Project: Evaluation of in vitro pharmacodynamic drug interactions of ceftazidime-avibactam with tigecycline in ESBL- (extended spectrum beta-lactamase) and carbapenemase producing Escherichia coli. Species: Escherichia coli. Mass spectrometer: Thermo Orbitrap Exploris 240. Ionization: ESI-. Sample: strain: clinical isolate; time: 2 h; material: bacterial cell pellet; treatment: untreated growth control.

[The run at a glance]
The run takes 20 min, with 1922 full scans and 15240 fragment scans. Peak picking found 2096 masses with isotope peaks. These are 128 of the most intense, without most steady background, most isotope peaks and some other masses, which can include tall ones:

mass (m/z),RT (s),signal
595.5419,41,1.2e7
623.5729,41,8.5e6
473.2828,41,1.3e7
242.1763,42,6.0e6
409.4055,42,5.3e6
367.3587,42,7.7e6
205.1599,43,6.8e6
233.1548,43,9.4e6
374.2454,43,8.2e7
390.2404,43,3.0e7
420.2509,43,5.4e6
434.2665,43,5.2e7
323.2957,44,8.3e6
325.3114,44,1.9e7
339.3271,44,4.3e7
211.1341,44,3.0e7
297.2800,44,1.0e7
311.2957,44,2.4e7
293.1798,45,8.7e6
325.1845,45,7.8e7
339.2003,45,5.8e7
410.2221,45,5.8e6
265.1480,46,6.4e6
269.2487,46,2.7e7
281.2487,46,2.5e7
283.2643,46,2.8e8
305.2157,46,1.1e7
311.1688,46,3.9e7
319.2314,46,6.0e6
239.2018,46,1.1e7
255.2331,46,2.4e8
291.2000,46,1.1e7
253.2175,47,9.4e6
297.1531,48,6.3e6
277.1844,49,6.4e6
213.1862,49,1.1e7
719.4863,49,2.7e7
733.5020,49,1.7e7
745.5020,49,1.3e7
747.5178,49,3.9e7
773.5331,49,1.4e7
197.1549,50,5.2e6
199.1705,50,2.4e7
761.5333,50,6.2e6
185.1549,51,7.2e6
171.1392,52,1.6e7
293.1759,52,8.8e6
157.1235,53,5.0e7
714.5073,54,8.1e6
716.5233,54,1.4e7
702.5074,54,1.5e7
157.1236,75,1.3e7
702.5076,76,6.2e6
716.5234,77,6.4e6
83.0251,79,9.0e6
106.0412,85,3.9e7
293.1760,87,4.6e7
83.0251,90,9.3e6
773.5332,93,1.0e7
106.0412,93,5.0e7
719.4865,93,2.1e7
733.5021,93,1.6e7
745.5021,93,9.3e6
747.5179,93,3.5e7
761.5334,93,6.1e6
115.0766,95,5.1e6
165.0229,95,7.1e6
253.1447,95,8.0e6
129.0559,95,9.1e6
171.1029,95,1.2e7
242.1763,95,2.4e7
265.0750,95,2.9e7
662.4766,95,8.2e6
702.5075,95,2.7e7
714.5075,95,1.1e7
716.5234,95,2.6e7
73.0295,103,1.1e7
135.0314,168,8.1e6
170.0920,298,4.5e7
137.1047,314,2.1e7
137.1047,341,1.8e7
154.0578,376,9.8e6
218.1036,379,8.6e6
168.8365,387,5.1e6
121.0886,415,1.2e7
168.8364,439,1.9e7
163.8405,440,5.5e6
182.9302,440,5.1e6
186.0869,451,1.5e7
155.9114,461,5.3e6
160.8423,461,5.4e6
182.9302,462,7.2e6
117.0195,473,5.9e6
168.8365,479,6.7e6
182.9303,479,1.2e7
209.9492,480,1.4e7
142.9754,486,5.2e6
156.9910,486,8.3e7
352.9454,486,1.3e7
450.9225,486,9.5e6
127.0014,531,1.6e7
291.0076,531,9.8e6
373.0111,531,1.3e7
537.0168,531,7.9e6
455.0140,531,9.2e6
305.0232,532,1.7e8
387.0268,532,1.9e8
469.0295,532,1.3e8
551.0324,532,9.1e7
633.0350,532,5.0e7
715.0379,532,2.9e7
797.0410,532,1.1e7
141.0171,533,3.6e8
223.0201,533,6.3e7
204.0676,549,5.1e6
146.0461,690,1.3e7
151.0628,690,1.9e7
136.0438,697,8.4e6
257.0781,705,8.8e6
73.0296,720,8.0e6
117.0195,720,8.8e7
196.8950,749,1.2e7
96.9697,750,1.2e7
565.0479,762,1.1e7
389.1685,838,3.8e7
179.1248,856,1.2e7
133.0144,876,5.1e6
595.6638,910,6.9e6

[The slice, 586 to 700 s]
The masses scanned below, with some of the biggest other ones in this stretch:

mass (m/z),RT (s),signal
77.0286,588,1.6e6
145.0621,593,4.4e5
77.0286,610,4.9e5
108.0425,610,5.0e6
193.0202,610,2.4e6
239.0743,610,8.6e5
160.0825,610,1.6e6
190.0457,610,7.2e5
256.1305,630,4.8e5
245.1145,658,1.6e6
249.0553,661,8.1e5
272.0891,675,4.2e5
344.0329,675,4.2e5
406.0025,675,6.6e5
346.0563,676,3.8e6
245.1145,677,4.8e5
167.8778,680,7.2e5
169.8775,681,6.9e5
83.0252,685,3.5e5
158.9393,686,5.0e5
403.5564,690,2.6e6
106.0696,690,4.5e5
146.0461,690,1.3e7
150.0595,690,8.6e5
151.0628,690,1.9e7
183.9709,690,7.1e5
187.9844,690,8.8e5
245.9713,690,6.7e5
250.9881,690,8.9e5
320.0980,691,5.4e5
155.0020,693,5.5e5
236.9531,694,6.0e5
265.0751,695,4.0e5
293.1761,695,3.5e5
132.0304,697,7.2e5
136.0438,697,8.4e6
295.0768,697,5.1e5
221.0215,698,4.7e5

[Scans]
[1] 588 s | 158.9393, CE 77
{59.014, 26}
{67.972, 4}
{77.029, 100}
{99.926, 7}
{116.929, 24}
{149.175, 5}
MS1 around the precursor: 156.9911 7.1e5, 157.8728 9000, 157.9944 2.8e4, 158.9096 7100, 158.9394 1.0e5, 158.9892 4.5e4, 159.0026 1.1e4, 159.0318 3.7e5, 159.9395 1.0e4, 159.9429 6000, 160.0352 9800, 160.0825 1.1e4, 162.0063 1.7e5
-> Likely inorganic or metal-containing ion. This scan alone may not settle the call. Confidence 0.78. The spectrum may be mixed.

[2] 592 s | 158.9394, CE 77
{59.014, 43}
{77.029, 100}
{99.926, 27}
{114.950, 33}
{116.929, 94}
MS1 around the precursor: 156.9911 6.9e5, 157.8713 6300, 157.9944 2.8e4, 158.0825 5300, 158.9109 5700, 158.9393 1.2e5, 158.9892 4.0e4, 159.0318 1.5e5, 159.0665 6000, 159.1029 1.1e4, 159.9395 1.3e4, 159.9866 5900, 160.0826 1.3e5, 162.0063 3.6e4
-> Likely inorganic or metal-containing ion. Confidence 0.80. The spectrum may be mixed.

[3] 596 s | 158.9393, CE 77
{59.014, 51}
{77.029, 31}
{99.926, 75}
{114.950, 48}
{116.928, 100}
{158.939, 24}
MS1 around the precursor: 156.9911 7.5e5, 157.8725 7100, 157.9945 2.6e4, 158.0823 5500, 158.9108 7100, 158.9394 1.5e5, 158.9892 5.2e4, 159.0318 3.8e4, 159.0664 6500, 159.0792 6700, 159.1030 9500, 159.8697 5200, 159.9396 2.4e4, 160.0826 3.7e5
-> Likely inorganic or metal-containing ion. Confidence 0.80.

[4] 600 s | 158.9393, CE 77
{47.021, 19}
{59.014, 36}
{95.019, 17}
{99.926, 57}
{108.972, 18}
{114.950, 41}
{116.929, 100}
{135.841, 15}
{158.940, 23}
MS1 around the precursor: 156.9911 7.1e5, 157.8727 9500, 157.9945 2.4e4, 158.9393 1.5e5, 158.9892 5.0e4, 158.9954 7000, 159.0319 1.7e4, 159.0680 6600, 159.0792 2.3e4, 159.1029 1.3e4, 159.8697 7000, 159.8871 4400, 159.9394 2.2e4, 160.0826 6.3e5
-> Likely inorganic or metal-containing ion. Confidence 0.80.

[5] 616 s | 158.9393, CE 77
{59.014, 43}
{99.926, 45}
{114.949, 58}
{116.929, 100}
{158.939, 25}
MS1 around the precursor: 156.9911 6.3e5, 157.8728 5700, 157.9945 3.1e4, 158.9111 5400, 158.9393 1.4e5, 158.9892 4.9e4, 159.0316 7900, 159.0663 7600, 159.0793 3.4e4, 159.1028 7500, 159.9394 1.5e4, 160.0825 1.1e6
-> Likely inorganic or metal-containing ion. Confidence 0.80.

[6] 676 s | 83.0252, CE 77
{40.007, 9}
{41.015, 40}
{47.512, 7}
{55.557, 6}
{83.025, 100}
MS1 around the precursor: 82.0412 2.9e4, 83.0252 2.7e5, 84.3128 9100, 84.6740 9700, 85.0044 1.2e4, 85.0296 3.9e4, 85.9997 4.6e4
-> Likely formula C3H4N2O ([M-H]-, ion C3H3N2O-). Confidence 0.98.
Ranked candidates for C3H4N2O [M-H]-:
N-cyanoacetamide, CC(=O)NC#N, p=45%
none of these, p=55%

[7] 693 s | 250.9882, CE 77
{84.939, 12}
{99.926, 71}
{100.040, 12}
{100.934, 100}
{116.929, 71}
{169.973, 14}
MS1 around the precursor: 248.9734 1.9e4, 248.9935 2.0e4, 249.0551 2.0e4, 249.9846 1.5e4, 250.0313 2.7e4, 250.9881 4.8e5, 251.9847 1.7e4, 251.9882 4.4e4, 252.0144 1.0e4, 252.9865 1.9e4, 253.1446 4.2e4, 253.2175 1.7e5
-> Likely inorganic or metal-containing ion. Confidence 0.80.

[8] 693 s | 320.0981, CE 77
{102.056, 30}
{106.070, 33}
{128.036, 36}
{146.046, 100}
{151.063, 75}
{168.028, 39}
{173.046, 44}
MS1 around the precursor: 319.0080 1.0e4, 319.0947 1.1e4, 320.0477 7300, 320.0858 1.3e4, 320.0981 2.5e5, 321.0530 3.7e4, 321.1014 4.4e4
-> Probably not a sample metabolite as such: magnesium adduct ion, MgC12H16N4O5-. Confidence 0.50.

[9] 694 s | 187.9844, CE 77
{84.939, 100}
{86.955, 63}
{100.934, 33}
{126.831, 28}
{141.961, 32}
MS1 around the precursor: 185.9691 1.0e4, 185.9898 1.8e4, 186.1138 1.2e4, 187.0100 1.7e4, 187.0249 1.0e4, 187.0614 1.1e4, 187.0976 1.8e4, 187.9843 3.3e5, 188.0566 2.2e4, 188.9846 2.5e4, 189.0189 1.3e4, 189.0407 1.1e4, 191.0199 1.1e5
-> Likely inorganic or metal-containing ion. Confidence 0.80.

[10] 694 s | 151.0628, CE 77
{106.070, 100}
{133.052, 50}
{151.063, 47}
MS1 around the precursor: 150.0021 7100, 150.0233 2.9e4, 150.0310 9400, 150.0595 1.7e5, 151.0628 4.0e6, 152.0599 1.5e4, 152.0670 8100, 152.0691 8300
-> Ion formula probably C6H7N4O-. This scan alone may not settle the call. Much of the strong signal is not assigned to this ion.

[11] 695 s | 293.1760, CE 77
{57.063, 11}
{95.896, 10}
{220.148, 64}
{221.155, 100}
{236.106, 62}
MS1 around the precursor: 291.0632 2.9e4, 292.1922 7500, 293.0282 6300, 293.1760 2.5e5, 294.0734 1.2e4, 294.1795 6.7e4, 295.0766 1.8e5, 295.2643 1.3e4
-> Ranked ion formulas (unconfirmed): C17H25O4-, score 0.87.

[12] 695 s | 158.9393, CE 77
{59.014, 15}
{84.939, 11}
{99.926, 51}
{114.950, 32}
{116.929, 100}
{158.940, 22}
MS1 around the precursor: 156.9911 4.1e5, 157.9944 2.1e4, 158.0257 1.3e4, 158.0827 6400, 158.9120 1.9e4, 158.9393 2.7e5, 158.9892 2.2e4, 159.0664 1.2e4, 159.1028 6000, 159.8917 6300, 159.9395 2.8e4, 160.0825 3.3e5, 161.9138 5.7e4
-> Likely inorganic or metal-containing ion. Confidence 0.80.

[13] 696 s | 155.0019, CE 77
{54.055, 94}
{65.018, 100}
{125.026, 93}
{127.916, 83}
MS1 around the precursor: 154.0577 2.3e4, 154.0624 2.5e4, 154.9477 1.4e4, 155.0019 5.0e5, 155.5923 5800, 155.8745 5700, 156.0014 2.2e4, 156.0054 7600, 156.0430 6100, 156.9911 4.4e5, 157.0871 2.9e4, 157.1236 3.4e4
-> Ion formula probably C3H7O5S-. This scan alone may not settle the call. Much of the strong signal is not assigned to this ion.

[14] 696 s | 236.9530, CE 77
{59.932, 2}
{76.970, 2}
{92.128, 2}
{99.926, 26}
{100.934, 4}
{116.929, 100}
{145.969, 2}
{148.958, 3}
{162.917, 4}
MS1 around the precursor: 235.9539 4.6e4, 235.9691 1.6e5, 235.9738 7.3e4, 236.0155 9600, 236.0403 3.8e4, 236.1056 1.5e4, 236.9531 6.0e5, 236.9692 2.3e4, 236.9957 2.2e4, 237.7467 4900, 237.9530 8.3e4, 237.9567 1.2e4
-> Likely inorganic or metal-containing ion. This scan alone may not settle the call. Confidence 0.78.

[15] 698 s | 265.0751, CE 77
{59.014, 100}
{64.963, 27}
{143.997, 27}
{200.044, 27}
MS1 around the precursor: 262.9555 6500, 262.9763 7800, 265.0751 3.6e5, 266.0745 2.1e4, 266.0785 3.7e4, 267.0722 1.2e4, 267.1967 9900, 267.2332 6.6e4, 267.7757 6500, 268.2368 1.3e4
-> Ion formula probably C10H17O6S-. This scan alone may not settle the call. Confidence 0.78.
Annotated peaks:
59.014 C2H3O2-

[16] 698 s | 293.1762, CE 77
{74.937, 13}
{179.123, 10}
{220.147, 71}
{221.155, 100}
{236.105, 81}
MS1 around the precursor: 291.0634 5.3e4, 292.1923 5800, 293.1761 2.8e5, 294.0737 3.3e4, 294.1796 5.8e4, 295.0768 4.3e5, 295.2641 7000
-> Ranked ion formulas (unconfirmed): C17H25O4-, score 0.84.

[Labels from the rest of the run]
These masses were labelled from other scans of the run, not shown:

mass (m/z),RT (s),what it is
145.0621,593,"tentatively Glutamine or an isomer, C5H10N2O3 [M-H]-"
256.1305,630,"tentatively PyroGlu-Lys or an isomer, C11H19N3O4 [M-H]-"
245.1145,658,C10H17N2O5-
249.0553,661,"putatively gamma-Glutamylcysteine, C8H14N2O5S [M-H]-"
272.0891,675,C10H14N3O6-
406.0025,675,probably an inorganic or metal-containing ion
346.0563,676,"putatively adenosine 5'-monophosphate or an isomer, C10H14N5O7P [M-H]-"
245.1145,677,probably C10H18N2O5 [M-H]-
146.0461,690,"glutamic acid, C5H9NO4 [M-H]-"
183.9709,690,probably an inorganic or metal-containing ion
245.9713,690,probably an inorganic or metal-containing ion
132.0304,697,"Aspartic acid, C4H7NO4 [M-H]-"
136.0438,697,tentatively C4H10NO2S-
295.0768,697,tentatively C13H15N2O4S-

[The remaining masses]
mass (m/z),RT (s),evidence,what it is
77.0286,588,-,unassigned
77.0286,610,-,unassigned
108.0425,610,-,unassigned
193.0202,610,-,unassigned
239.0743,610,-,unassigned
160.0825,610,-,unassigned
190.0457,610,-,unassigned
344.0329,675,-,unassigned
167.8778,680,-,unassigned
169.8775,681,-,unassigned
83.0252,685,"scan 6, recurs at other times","probably C3H4N2O [M-H]- (perhaps background, or a peak's tail)"
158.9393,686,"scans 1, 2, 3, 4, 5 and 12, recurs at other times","probably an inorganic or metal-containing ion (perhaps background, or a peak's tail)"
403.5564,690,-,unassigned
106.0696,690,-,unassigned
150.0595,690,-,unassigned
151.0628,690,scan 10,tentatively C6H7N4O- (the spectrum may be mixed)
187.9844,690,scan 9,probably an inorganic or metal-containing ion
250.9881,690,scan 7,probably an inorganic or metal-containing ion
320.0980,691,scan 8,probably a magnesium adduct ion
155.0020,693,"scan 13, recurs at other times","tentatively C3H7O5S- (the spectrum may be mixed) (perhaps background, or a peak's tail)"
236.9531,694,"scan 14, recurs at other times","probably an inorganic or metal-containing ion (perhaps background, or a peak's tail)"
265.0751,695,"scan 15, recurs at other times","tentatively C10H17O6S- (perhaps background, or a peak's tail)"
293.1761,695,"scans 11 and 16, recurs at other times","unassigned (perhaps background, or a peak's tail)"
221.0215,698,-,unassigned